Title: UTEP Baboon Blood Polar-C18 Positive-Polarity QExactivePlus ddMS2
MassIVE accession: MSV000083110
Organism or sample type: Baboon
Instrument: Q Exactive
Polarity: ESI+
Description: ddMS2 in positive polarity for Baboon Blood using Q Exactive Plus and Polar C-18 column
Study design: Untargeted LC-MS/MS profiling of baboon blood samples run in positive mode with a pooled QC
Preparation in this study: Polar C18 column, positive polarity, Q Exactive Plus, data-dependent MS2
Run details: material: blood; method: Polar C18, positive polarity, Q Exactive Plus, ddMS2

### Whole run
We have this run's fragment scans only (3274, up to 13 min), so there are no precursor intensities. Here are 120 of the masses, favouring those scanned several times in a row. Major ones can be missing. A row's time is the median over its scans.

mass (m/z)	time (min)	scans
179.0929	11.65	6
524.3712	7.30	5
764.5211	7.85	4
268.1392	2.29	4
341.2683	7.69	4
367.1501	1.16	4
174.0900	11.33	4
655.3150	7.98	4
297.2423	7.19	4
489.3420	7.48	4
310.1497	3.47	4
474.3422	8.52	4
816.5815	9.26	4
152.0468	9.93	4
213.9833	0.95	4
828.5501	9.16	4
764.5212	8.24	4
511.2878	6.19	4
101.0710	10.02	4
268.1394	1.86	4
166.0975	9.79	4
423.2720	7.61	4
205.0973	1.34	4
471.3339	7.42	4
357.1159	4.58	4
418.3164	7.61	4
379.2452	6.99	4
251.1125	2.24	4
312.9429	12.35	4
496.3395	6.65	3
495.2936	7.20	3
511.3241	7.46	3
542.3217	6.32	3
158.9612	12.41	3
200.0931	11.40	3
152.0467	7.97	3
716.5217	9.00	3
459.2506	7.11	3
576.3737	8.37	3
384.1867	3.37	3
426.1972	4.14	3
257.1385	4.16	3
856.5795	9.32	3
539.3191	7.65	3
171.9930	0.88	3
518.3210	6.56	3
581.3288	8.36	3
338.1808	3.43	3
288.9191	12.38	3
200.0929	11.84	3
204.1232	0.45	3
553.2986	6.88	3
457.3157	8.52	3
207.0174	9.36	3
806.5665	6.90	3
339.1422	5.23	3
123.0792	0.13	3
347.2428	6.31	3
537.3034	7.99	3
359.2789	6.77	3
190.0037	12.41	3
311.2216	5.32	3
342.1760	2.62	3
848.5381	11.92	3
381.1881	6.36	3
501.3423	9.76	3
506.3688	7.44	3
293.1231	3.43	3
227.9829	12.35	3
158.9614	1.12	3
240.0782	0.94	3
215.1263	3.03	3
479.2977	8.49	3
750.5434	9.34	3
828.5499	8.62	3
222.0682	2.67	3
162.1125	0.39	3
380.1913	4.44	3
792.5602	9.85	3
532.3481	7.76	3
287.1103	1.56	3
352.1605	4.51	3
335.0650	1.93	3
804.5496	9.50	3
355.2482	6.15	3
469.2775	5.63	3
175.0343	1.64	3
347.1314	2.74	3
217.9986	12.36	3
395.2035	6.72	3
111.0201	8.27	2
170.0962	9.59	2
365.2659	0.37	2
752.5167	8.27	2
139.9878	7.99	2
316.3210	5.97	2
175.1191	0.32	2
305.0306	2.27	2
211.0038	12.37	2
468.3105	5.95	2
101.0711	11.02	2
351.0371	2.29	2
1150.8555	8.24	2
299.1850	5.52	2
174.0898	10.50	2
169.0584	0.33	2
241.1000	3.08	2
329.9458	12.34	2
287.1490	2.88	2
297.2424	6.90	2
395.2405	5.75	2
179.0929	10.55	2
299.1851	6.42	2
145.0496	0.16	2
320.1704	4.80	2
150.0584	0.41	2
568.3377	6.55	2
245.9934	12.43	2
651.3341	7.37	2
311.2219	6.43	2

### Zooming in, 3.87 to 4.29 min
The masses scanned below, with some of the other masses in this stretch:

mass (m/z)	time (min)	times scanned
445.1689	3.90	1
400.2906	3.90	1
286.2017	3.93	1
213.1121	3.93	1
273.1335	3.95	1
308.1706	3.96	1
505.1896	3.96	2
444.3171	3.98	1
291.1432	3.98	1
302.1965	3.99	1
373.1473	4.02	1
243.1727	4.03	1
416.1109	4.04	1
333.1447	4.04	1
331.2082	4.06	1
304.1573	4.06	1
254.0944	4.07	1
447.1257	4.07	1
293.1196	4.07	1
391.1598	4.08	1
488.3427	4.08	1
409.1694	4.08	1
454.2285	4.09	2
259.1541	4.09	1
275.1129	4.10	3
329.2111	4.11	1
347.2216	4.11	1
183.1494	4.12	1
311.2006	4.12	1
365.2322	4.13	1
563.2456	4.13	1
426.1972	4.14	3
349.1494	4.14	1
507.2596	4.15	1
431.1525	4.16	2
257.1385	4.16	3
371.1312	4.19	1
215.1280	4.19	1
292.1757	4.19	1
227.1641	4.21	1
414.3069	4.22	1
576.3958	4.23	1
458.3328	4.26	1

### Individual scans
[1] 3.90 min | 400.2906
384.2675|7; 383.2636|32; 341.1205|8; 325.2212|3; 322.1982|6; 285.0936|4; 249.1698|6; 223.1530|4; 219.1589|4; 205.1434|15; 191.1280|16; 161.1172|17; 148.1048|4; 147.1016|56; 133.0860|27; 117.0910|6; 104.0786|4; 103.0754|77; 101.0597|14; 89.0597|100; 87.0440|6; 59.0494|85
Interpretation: Likely formula C18H38O8 ([M+NH4]+, ion C18H42NO8+). Estimated probability 0.98.
Peak formulas, by exact mass:
- 59.0494: C3H7O+
- 87.0440: C4H7O2+
- 89.0597: C4H9O2+
- 101.0597: C5H9O2+
- 103.0754: C5H11O2+
- 117.0910: C6H13O2+
- 133.0860: C6H13O3+
- 147.1016: C7H15O3+
- 161.1172: C8H17O3+
- 191.1280: C9H19O4+
- 205.1434: C10H21O4+
- 219.1589: C11H23O4+
- 383.2636: C18H39O8+ (loss of NH3)

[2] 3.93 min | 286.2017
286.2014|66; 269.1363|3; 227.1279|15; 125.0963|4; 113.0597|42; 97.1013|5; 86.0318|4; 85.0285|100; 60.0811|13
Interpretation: Fragments are those of a acylcarnitine. Mass fits CAR 8:1, C15H27NO4, as [M+H]+.
Peak formulas, by exact mass:
- 60.0811: C3H10N+
- 85.0285: C4H5O2+
- 97.1013: C7H13+ (loss of C8H15NO4)
- 113.0597: C6H9O2+ (loss of C9H19NO2)
- 125.0963: C8H13O+ (loss of C7H15NO3)
- 227.1279: C12H19O4+ (loss of C3H9N)
- 286.2014: C15H28NO4+ (precursor)

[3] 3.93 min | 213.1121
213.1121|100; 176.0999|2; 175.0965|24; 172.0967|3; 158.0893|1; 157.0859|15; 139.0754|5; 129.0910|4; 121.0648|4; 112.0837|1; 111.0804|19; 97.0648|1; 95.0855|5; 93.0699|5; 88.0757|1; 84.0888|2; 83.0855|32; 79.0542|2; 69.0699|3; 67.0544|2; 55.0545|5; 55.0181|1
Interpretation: The ion is C11H17O4+. Estimated probability 0.99.
Peak formulas, by exact mass:
- 55.0181: C3H3O+ (loss of C8H14O3)
- 55.0545: C4H7+ (loss of C7H10O4)
- 67.0544: C5H7+ (loss of C6H10O4)
- 69.0699: C5H9+ (loss of C6H8O4)
- 79.0542: C6H7+ (loss of C5H10O4)
- 83.0855: C6H11+ (loss of C5H6O4)
- 93.0699: C7H9+ (loss of C4H8O4)
- 95.0855: C7H11+ (loss of C4H6O4)
- 111.0804: C7H11O+ (loss of C4H6O3)
- 121.0648: C8H9O+ (loss of C3H8O3)
- 129.0910: C7H13O2+ (loss of C4H4O2)
- 139.0754: C8H11O2+ (loss of C3H6O2)
- 157.0859: C8H13O3+ (loss of C3H4O)
- 175.0965: C8H15O4+ (loss of C3H2)
- 213.1121: C11H17O4+ (precursor)
Structure candidates, most likely first:
- 8-oxo-8-prop-2-ynoxyoctanoic acid, C#CCOC(=O)CCCCCCC(=O)O as [M+H]+: 26%
- 8-(oxiran-2-ylmethoxy)-8-oxooctanoic acid, O=C(O)CCCCCCC(=O)OCC1CO1 as [M+H-H2O]+: 12%
- not listed: 62%

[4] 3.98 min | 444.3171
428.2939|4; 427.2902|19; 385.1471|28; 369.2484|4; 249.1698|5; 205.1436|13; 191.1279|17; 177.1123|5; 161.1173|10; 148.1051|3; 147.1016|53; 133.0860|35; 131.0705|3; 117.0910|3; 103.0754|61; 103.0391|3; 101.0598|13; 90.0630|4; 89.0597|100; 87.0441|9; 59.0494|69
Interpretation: Likely formula C20H42O9 ([M+NH4]+, ion C20H46NO9+). Estimated probability 0.90. Likely class: Organooxygen compounds.
Peak formulas, by exact mass:
- 59.0494: C3H7O+
- 87.0441: C4H7O2+
- 89.0597: C4H9O2+
- 101.0598: C5H9O2+
- 103.0754: C5H11O2+
- 133.0860: C6H13O3+
- 147.1016: C7H15O3+
- 161.1173: C8H17O3+
- 177.1123: C8H17O4+
- 191.1279: C9H19O4+
- 205.1436: C10H21O4+
- 369.2484: C17H37O8+ (loss of C3H9NO)
- 427.2902: C20H43O9+ (loss of NH3)

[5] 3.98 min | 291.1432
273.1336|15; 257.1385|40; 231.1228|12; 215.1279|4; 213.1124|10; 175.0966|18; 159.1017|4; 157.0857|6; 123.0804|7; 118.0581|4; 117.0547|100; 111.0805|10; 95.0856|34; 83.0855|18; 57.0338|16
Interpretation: Ion formula probably C13H23O7+. Estimated probability 0.80.
Peak formulas, by exact mass:
- 57.0338: C3H5O+
- 83.0855: C6H11+
- 95.0856: C7H11+ (loss of C6H12O7)
- 111.0805: C7H11O+ (loss of C6H12O6)
- 117.0547: C5H9O3+ (loss of C8H14O4)
- 123.0804: C8H11O+ (loss of C5H12O6)
- 157.0857: C8H13O3+ (loss of C5H10O4)
- 159.1017: C8H15O3+ (loss of C5H8O4)
- 175.0966: C8H15O4+ (loss of C5H8O3)
- 213.1124: C11H17O4+ (loss of C2H6O3)
- 215.1279: C11H19O4+ (loss of C2H4O3)
- 231.1228: C11H19O5+ (loss of C2H4O2)
- 273.1336: C13H21O6+ (loss of H2O)

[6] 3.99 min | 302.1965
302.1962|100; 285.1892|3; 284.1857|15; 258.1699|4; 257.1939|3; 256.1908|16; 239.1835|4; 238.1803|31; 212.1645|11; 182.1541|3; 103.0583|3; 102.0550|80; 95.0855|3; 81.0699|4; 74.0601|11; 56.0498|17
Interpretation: The ion is C15H28NO5+. Estimated probability 1.00.
Peak formulas, by exact mass:
- 56.0498: C3H6N+
- 74.0601: C3H8NO+
- 81.0699: C6H9+
- 102.0550: C4H8NO2+
- 212.1645: C12H22NO2+ (loss of C3H6O3)
- 238.1803: C14H24NO2+ (loss of CH2O2 + H2O)
- 256.1908: C14H26NO3+ (loss of CH2O2)
- 258.1699: C13H24NO4+ (loss of C2H4O)
- 284.1857: C15H26NO4+ (loss of H2O)
- 302.1962: C15H28NO5+ (precursor)

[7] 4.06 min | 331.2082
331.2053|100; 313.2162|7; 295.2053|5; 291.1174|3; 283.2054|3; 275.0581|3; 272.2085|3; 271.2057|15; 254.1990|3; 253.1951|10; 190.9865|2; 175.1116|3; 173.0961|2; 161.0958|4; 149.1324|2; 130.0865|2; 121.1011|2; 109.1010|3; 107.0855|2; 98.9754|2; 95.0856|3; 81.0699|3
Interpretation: Ion formula probably C21H29O3+. What was isolated is the M+2 isotope of that ion. Estimated probability 0.68.

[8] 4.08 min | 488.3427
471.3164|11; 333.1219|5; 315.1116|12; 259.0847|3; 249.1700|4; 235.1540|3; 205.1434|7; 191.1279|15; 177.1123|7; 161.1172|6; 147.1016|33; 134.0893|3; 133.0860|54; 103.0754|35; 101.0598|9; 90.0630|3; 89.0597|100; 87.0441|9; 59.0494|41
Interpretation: Likely formula C22H46O10 ([M+NH4]+, ion C22H50NO10+). Estimated probability 0.97.
Peak formulas, by exact mass:
- 59.0494: C3H7O+
- 87.0441: C4H7O2+
- 89.0597: C4H9O2+
- 101.0598: C5H9O2+
- 103.0754: C5H11O2+
- 133.0860: C6H13O3+
- 147.1016: C7H15O3+
- 161.1172: C8H17O3+
- 177.1123: C8H17O4+
- 191.1279: C9H19O4+
- 205.1434: C10H21O4+
- 471.3164: C22H47O10+ (loss of NH3)
Structure candidates for C22H46O10 [M+NH4]+, most likely first:
- CCCOCCOCCOCCOCCOCCOCCOCCOCCOCCOC: 28%
- COCCOCCOCCOCCOCCOCCOCCOCCOCCOC(C)C: 11%
- not listed: 61%

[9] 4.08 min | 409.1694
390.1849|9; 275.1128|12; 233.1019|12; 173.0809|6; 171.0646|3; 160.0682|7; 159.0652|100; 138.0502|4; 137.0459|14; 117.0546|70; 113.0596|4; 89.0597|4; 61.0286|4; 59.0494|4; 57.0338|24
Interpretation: Likely formula C17H28O11 ([M+H]+, ion C17H29O11+). Estimated probability 0.97.
Peak formulas, by exact mass:
- 57.0338: C3H5O+
- 89.0597: C4H9O2+
- 113.0596: C6H9O2+
- 117.0546: C5H9O3+
- 159.0652: C7H11O4+
- 173.0809: C8H13O4+
- 233.1019: C10H17O6+ (loss of C7H12O5)
- 275.1128: C12H19O7+ (loss of C5H10O4)
Structure candidates for C17H28O11 [M+H]+, most likely first:
- CC(=O)OCC(COCC(CO)OC(C)=O)OCC(COC(C)=O)OC(C)=O: 11%
- CC(=O)OCC(COCC(CO)OCC(COC(C)=O)OC(C)=O)OC(C)=O: 7%
- CC(=O)OCC(COCC(O)COCC(COC(C)=O)OC(C)=O)OC(C)=O (in silico): 4%
- not listed: 78%

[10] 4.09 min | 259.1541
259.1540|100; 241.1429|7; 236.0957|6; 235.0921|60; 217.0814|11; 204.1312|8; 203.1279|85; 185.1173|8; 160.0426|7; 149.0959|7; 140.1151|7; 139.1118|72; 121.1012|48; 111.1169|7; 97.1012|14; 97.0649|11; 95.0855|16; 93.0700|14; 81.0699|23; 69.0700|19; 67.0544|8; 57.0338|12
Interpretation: Ion formula probably C13H23O5+. Estimated probability 0.88.
Peak formulas, by exact mass:
- 57.0338: C3H5O+
- 67.0544: C5H7+ (loss of C8H16O5)
- 69.0700: C5H9+ (loss of C8H14O5)
- 81.0699: C6H9+ (loss of C7H14O5)
- 93.0700: C7H9+ (loss of C6H14O5)
- 95.0855: C7H11+ (loss of C6H12O5)
- 97.0649: C6H9O+ (loss of C7H14O4)
- 97.1012: C7H13+ (loss of C6H10O5)
- 111.1169: C8H15+ (loss of C5H8O5)
- 121.1012: C9H13+ (loss of C4H10O5)
- 139.1118: C9H15O+ (loss of C4H8O4)
- 149.0959: C10H13O+
- 185.1173: C10H17O3+ (loss of C3H6O2)
- 203.1279: C10H19O4+ (loss of C3H4O)
- 241.1429: C13H21O4+ (loss of H2O)
- 259.1540: C13H23O5+ (precursor)

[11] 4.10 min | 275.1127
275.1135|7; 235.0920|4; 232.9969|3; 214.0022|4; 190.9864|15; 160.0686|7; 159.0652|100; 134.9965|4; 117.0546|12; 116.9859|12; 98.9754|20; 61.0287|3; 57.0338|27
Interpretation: The ion is C12H19O7+. This ion alone may not settle the call. Estimated probability 0.92.
Peak formulas, by exact mass:
- 57.0338: C3H5O+
- 117.0546: C5H9O3+ (loss of C7H10O4)
- 159.0652: C7H11O4+ (loss of C5H8O3)
- 275.1135: C12H19O7+ (precursor)

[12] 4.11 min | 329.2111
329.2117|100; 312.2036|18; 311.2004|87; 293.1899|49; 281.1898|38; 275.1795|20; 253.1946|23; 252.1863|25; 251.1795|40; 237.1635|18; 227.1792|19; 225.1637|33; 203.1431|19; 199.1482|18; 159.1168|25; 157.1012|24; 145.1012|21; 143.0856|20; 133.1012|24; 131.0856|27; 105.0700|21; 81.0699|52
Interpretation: The ion is C21H29O3+. Estimated probability 1.00.
Peak formulas, by exact mass:
- 81.0699: C6H9+
- 105.0700: C8H9+
- 131.0856: C10H11+ (loss of C11H18O3)
- 133.1012: C10H13+ (loss of C11H16O3)
- 143.0856: C11H11+ (loss of C10H18O3)
- 145.1012: C11H13+ (loss of C10H16O3)
- 157.1012: C12H13+ (loss of C9H16O3)
- 159.1168: C12H15+ (loss of C9H14O3)
- 199.1482: C15H19+ (loss of C6H10O3)
- 203.1431: C14H19O+ (loss of C7H10O2)
- 225.1637: C17H21+ (loss of C4H8O3)
- 227.1792: C17H23+ (loss of C4H6O3)
- 237.1635: C18H21+ (loss of C3H8O3)
- 251.1795: C19H23+ (loss of C2H6O3)
- 252.1863: C19H24+•
- 253.1946: C19H25+ (loss of C2H4O3)
- 275.1795: C21H23+ (loss of 3 H2O)
- 281.1898: C20H25O+ (loss of CH4O2)
- 293.1899: C21H25O+ (loss of 2 H2O)
- 311.2004: C21H27O2+ (loss of H2O)
- 329.2117: C21H29O3+ (precursor)

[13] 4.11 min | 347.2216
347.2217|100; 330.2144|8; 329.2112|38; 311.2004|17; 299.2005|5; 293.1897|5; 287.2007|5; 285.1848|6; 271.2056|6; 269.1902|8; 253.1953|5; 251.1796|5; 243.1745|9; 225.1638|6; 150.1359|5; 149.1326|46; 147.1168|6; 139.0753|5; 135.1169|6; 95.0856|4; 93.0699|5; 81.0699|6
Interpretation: The ion is C21H31O4+. Estimated probability 1.00. Likely class: Steroids and steroid derivatives.
Peak formulas, by exact mass:
- 81.0699: C6H9+
- 93.0699: C7H9+
- 95.0856: C7H11+
- 135.1169: C10H15+
- 139.0753: C8H11O2+
- 147.1168: C11H15+
- 149.1326: C11H17+ (loss of C10H14O4)
- 225.1638: C17H21+ (loss of C4H10O4)
- 243.1745: C17H23O+ (loss of C4H8O3)
- 251.1796: C19H23+
- 253.1953: C19H25+ (loss of C2H6O4)
- 269.1902: C19H25O+ (loss of C2H6O3)
- 271.2056: C19H27O+ (loss of C2H4O3)
- 285.1848: C19H25O2+ (loss of C2H6O2)
- 287.2007: C19H27O2+ (loss of C2H4O2)
- 293.1897: C21H25O+ (loss of 3 H2O)
- 299.2005: C20H27O2+ (loss of CH4O2)
- 311.2004: C21H27O2+ (loss of 2 H2O)
- 329.2112: C21H29O3+ (loss of H2O)
- 347.2217: C21H31O4+ (precursor)

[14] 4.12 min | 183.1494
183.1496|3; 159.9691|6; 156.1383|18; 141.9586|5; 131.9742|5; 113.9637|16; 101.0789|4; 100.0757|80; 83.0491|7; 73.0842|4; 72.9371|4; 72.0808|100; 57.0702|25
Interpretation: The ion is C10H19N2O+. Estimated probability 1.00.
Peak formulas, by exact mass:
- 57.0702: C4H9+ (loss of C6H10N2O)
- 72.0808: C4H10N+ (loss of C6H9NO)
- 83.0491: C5H7O+ (loss of C5H12N2)
- 100.0757: C5H10NO+ (loss of C5H9N)
- 156.1383: C9H18NO+ (loss of HCN)
- 183.1496: C10H19N2O+ (precursor)

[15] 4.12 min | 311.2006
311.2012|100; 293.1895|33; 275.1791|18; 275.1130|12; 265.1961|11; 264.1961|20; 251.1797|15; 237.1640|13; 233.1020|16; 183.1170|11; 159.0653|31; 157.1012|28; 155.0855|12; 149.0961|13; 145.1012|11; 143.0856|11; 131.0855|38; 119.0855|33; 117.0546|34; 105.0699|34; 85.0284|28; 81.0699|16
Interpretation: The ion is C21H27O2+. Estimated probability 0.99.
Peak formulas, by exact mass:
- 81.0699: C6H9+
- 85.0284: C4H5O2+
- 105.0699: C8H9+
- 119.0855: C9H11+ (loss of C12H16O2)
- 131.0855: C10H11+ (loss of C11H16O2)
- 143.0856: C11H11+ (loss of C10H16O2)
- 145.1012: C11H13+ (loss of C10H14O2)
- 149.0961: C10H13O+ (loss of C11H14O)
- 155.0855: C12H11+ (loss of C9H16O2)
- 157.1012: C12H13+ (loss of C9H14O2)
- 183.1170: C14H15+ (loss of C7H12O2)
- 237.1640: C18H21+ (loss of C3H6O2)
- 251.1797: C19H23+ (loss of C2H4O2)
- 265.1961: C20H25+ (loss of CH2O2)
- 275.1791: C21H23+ (loss of 2 H2O)
- 293.1895: C21H25O+ (loss of H2O)
- 311.2012: C21H27O2+ (precursor)

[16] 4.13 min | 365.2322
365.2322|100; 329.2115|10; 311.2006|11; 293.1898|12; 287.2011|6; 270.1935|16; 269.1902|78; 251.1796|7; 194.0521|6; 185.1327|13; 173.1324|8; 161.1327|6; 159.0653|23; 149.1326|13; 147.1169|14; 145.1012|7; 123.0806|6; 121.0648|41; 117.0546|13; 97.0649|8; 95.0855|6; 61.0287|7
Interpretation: Ion formula probably C21H33O5+. Estimated probability 0.70. Likely class: Steroids and steroid derivatives.
Peak formulas, by exact mass:
- 61.0287: C2H5O2+
- 95.0855: C7H11+
- 97.0649: C6H9O+
- 117.0546: C5H9O3+
- 121.0648: C8H9O+
- 123.0806: C8H11O+
- 145.1012: C11H13+
- 147.1169: C11H15+
- 149.1326: C11H17+
- 159.0653: C7H11O4+
- 161.1327: C12H17+
- 173.1324: C13H17+ (loss of C8H16O5)
- 185.1327: C14H17+ (loss of C7H16O5)
- 251.1796: C19H23+
- 269.1902: C19H25O+
- 287.2011: C19H27O2+ (loss of C2H6O3)
- 293.1898: C21H25O+
- 311.2006: C21H27O2+ (loss of 3 H2O)
- 329.2115: C21H29O3+ (loss of 2 H2O)
- 365.2322: C21H33O5+ (precursor)

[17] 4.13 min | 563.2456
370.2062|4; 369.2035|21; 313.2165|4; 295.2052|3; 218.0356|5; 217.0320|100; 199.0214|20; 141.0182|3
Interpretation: Likely formula C27H40O11 ([M+Na]+, ion C27H40NaO11+). Estimated probability 0.96.
Peak formulas, by exact mass:
- 199.0214: C6H8NaO6+
- 217.0320: C6H10NaO7+
- 369.2035: C21H30NaO4+ (loss of C6H10O7)

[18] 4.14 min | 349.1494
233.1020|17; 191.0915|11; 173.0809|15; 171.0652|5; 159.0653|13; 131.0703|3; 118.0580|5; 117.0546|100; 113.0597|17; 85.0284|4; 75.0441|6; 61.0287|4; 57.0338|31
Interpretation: Ion formula probably C15H25O9+. Estimated probability 0.85.
Peak formulas, by exact mass:
- 57.0338: C3H5O+
- 61.0287: C2H5O2+
- 75.0441: C3H7O2+
- 113.0597: C6H9O2+
- 117.0546: C5H9O3+
- 159.0653: C7H11O4+ (loss of C8H14O5)
- 171.0652: C8H11O4+ (loss of C7H14O5)
- 173.0809: C8H13O4+ (loss of C7H12O5)
- 191.0915: C8H15O5+ (loss of C7H10O4)
- 233.1020: C10H17O6+ (loss of C5H8O3)

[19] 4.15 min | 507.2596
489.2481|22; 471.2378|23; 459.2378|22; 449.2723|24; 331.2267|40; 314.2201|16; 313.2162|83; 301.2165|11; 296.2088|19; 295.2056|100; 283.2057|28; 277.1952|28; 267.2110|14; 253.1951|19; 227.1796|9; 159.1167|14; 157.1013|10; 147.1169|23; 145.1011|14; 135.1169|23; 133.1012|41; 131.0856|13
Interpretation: The ion is C27H39O9+. Estimated probability 0.92.
Peak formulas, by exact mass:
- 131.0856: C10H11+
- 133.1012: C10H13+
- 135.1169: C10H15+
- 145.1011: C11H13+
- 147.1169: C11H15+
- 157.1013: C12H13+
- 159.1167: C12H15+
- 227.1796: C17H23+
- 253.1951: C19H25+
- 267.2110: C20H27+
- 277.1952: C21H25+
- 283.2057: C20H27O+
- 295.2056: C21H27O+
- 301.2165: C20H29O2+
- 313.2162: C21H29O2+ (loss of C6H10O7)
- 331.2267: C21H31O3+ (loss of C6H8O6)
- 459.2378: C26H35O7+ (loss of CH4O2)
- 471.2378: C27H35O7+ (loss of 2 H2O)
- 489.2481: C27H37O8+ (loss of H2O)
Structure candidates, most likely first:
- Cortolone-3-glucuronide, CC12CC(OC3OC(C(=O)O)C(O)C(O)C3O)CCC1CCC1C2C(=O)CC2(C)C1CCC2(O)C(O)CO as [M+H-2H2O]+: 18%
- CC12CCC(OC3OC(C(=O)O)C(O)C(O)C3O)CC1CCC1C2C(O)CC2(C)C1CCC2(O)C(=O)CO as [M+H-2H2O]+: 11%
- CC12CC(=O)C3C(CCC4CC(OC5OC(C(=O)O)C(O)C(O)C5O)CCC43C)C1CCC2C(=O)CO as [M+H-H2O]+: 6%
- CC12CC(=O)C3C(CCC4CC(O)CCC43C)C1CCC2C(=O)COC1OC(C(=O)O)C(O)C(O)C1O as [M+H-H2O]+: 4%
- not listed: 61%

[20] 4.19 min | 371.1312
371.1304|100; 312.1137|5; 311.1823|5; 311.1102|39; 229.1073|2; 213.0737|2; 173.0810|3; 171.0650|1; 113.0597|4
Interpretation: Likely formula C15H24O9 ([M+Na]+, ion C15H24NaO9+). Estimated probability 0.98.
Peak formulas, by exact mass:
- 113.0597: C6H9O2+
- 173.0810: C8H13O4+ (loss of C7H11NaO5)
- 213.0737: C8H14NaO5+ (loss of C7H10O4)
- 229.1073: C11H17O5+ (loss of C4H7NaO4)
- 311.1102: C13H20NaO7+ (loss of C2H4O2)
- 371.1304: C15H24NaO9+ (precursor)

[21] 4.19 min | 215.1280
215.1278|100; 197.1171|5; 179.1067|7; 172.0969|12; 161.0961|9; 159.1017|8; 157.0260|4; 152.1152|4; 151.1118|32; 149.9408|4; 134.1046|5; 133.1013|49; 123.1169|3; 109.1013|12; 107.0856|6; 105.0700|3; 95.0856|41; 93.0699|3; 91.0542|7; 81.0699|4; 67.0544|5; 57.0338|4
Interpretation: The ion is C11H19O4+. Estimated probability 1.00.
Peak formulas, by exact mass:
- 57.0338: C3H5O+ (loss of C8H14O3)
- 67.0544: C5H7+ (loss of C6H12O4)
- 81.0699: C6H9+ (loss of C5H10O4)
- 91.0542: C7H7+
- 93.0699: C7H9+ (loss of C4H10O4)
- 95.0856: C7H11+ (loss of C4H8O4)
- 105.0700: C8H9+
- 107.0856: C8H11+ (loss of C3H8O4)
- 109.1013: C8H13+ (loss of C3H6O4)
- 123.1169: C9H15+ (loss of C2H4O4)
- 133.1013: C10H13+
- 151.1118: C10H15O+ (loss of CH2O2 + H2O)
- 159.1017: C8H15O3+ (loss of C3H4O)
- 161.0961: C11H13O+ (loss of 3 H2O)
- 179.1067: C11H15O2+ (loss of 2 H2O)
- 197.1171: C11H17O3+ (loss of H2O)
- 215.1278: C11H19O4+ (precursor)

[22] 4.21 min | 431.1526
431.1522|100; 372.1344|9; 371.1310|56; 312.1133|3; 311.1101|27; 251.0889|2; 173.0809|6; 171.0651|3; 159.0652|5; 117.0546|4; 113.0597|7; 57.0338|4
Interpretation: Comes out with scan 9, and together they fit one molecule, C17H28O11, as [M+H]+ there and [M+Na]+ here. So this ion is probably C17H28NaO11+.
Peak formulas, by exact mass:
- 57.0338: C3H5O+
- 113.0597: C6H9O2+
- 117.0546: C5H9O3+
- 159.0652: C7H11O4+
- 171.0651: C8H11O4+
- 173.0809: C8H13O4+
- 311.1101: C13H20NaO7+ (loss of C4H8O4)
- 371.1310: C15H24NaO9+ (loss of C2H4O2)
- 431.1522: C17H28NaO11+ (precursor)
Structure candidates for C17H28O11 [M+Na]+, most likely first:
- CC(=O)OCC(COCC(CO)OCC(COC(C)=O)OC(C)=O)OC(C)=O: 20%
- CC(=O)OCC(COCC(O)COCC(COC(C)=O)OC(C)=O)OC(C)=O (in silico): 13%
- CC(=O)OCC(COCC(CO)OC(C)=O)OCC(COC(C)=O)OC(C)=O: 9%
- not listed: 58%

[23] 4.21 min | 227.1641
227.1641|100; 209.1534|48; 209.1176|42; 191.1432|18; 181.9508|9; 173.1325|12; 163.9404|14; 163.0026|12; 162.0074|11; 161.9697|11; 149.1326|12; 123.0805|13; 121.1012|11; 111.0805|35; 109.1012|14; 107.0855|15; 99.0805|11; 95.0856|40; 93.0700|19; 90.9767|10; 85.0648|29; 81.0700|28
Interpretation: The ion is C13H23O3+. Estimated probability 0.99.
Peak formulas, by exact mass:
- 81.0700: C6H9+ (loss of C7H14O3)
- 85.0648: C5H9O+ (loss of C8H14O2)
- 93.0700: C7H9+ (loss of C6H14O3)
- 95.0856: C7H11+ (loss of C6H12O3)
- 99.0805: C6H11O+ (loss of C7H12O2)
- 107.0855: C8H11+ (loss of C5H12O3)
- 109.1012: C8H13+ (loss of C5H10O3)
- 111.0805: C7H11O+ (loss of C6H12O2)
- 121.1012: C9H13+ (loss of C4H10O3)
- 123.0805: C8H11O+ (loss of C5H12O2)
- 149.1326: C11H17+ (loss of C2H6O3)
- 173.1325: C13H17+ (loss of 3 H2O)
- 191.1432: C13H19O+ (loss of 2 H2O)
- 209.1534: C13H21O2+ (loss of H2O)
- 227.1641: C13H23O3+ (precursor)

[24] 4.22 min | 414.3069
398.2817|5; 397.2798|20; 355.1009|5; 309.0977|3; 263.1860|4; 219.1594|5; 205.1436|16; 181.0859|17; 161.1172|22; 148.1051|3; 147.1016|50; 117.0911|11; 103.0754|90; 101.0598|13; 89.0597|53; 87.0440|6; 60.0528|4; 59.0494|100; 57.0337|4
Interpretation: Likely formula C19H40O8 ([M+NH4]+, ion C19H44NO8+). Estimated probability 0.95.
Peak formulas, by exact mass:
- 57.0337: C3H5O+
- 59.0494: C3H7O+
- 87.0440: C4H7O2+
- 89.0597: C4H9O2+
- 101.0598: C5H9O2+
- 103.0754: C5H11O2+
- 117.0911: C6H13O2+
- 147.1016: C7H15O3+
- 161.1172: C8H17O3+
- 181.0859: C10H13O3+
- 205.1436: C10H21O4+
- 219.1594: C11H23O4+
- 397.2798: C19H41O8+ (loss of NH3)
Structure candidates for C19H40O8 [M+NH4]+, most likely first:
- CC(CO)OCC(C)OCC(C)OCC(C)OCC(C)OCCOCCO (in silico): 8%
- CC(O)COC(C)COC(C)COC(C)COC(C)COCCOCCO (in silico): 3%
- not listed: 89%

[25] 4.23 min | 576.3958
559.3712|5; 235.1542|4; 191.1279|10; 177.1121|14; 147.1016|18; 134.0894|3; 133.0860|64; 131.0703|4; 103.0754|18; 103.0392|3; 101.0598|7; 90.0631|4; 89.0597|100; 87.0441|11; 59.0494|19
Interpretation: Likely formula C26H54O12 ([M+NH4]+, ion C26H58NO12+). Estimated probability 0.97. Likely class: Organooxygen compounds.
Peak formulas, by exact mass:
- 59.0494: C3H7O+
- 87.0441: C4H7O2+
- 89.0597: C4H9O2+
- 101.0598: C5H9O2+
- 103.0754: C5H11O2+
- 133.0860: C6H13O3+
- 147.1016: C7H15O3+
- 177.1121: C8H17O4+
- 191.1279: C9H19O4+
- 559.3712: C26H55O12+ (loss of NH3)
Structure candidates for C26H54O12 [M+NH4]+, most likely first:
- COCCOCCOCCOCCOCCOCCOCCOCCOCCOCCOCCOC(C)C: 21%
- CCCOCCOCCOCCOCCOCCOCCOCCOCCOCCOCCOCCOC: 9%
- CCCOCCOCCOCCOCC(COCCOCCOCCOC)OCCOCCOCCOC: 4%
- not listed: 66%

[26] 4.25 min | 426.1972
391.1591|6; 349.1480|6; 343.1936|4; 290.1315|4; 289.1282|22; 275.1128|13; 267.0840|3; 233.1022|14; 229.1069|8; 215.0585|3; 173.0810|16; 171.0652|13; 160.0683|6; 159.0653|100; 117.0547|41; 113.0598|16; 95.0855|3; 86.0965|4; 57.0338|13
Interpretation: Appears at about the same time as scan 9, and together they fit one molecule, C17H28O11, as [M+H]+ there and [M+NH4]+ here. So this ion is probably C17H32NO11+.
Peak formulas, by exact mass:
- 57.0338: C3H5O+
- 113.0598: C6H9O2+
- 117.0547: C5H9O3+
- 159.0653: C7H11O4+
- 171.0652: C8H11O4+
- 173.0810: C8H13O4+
- 229.1069: C11H17O5+ (loss of C6H15NO6)
- 233.1022: C10H17O6+ (loss of C7H15NO5)
- 275.1128: C12H19O7+ (loss of C5H13NO4)
- 289.1282: C13H21O7+ (loss of C4H11NO4)
- 349.1480: C15H25O9+ (loss of C2H7NO2)
- 391.1591: C17H27O10+ (loss of H2O + NH3)

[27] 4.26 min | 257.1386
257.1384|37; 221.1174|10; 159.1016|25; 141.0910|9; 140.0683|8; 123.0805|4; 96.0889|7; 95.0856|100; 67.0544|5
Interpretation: Ion formula probably C13H21O5+. Estimated probability 0.72.
Peak formulas, by exact mass:
- 67.0544: C5H7+ (loss of C8H14O5)
- 95.0856: C7H11+ (loss of C6H10O5)
- 123.0805: C8H11O+ (loss of C5H10O4)
- 141.0910: C8H13O2+ (loss of C5H8O3)
- 159.1016: C8H15O3+ (loss of C5H6O2)
- 221.1174: C13H17O3+ (loss of 2 H2O)
- 257.1384: C13H21O5+ (precursor)

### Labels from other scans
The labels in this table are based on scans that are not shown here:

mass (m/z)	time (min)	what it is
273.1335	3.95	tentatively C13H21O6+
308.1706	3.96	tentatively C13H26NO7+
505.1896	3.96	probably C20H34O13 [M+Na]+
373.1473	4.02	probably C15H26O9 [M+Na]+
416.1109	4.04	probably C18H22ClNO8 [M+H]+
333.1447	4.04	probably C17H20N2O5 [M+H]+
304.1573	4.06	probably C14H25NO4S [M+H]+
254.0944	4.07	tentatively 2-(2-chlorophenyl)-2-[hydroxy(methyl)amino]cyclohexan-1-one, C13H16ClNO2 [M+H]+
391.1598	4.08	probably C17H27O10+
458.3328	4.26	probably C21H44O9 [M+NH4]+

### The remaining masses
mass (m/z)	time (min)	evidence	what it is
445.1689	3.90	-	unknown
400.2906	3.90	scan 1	probably C18H38O8 [M+NH4]+
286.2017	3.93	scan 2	CAR 8:1, C15H27NO4 [M+H]+
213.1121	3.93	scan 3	C11H17O4+
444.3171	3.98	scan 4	probably C20H42O9 [M+NH4]+
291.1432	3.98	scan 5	tentatively C13H23O7+
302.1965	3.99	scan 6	C15H28NO5+
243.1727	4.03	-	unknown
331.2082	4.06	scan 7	perhaps an isotope peak of C21H29O3+
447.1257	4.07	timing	probably [M+K]+ of the molecule that gives 409.1694 (C17H28O11)
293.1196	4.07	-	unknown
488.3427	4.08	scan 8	probably C22H46O10 [M+NH4]+
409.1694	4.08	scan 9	probably C17H28O11 [M+H]+
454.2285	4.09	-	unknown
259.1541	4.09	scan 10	tentatively C13H23O5+
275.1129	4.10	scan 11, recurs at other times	probably C12H19O7+ (perhaps background, or a peak's tail)
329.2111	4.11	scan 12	C21H29O3+
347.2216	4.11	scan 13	C21H31O4+
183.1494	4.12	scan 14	C10H19N2O+
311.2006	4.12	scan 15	C21H27O2+
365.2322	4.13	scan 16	tentatively C21H33O5+
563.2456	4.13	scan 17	probably C27H40O11 [M+Na]+
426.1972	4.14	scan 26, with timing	probably [M+NH4]+ of the molecule that gives 409.1694 (C17H28O11)
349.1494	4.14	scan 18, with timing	probably [M+H]+ of the molecule that gives 371.1312 (C15H24O9)
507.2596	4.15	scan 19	C27H39O9+
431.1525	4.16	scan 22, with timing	probably [M+Na]+ of the molecule that gives 409.1694 (C17H28O11)
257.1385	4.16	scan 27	tentatively C13H21O5+
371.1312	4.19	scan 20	probably C15H24O9 [M+Na]+
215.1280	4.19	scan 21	C11H19O4+
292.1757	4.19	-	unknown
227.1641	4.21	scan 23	C13H23O3+
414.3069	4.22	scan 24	probably C19H40O8 [M+NH4]+
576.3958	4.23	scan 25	probably C26H54O12 [M+NH4]+

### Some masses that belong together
- At 4.08 min, 4 masses probably come from one molecule, C17H28O11: 409.1694 [M+H]+, 431.1525 [M+Na]+, 426.1972 [M+NH4]+ and 447.1257 [M+K]+.
- At 4.19 min, 2 masses probably come from one molecule, C15H24O9: 371.1312 [M+Na]+ and 349.1494 [M+H]+.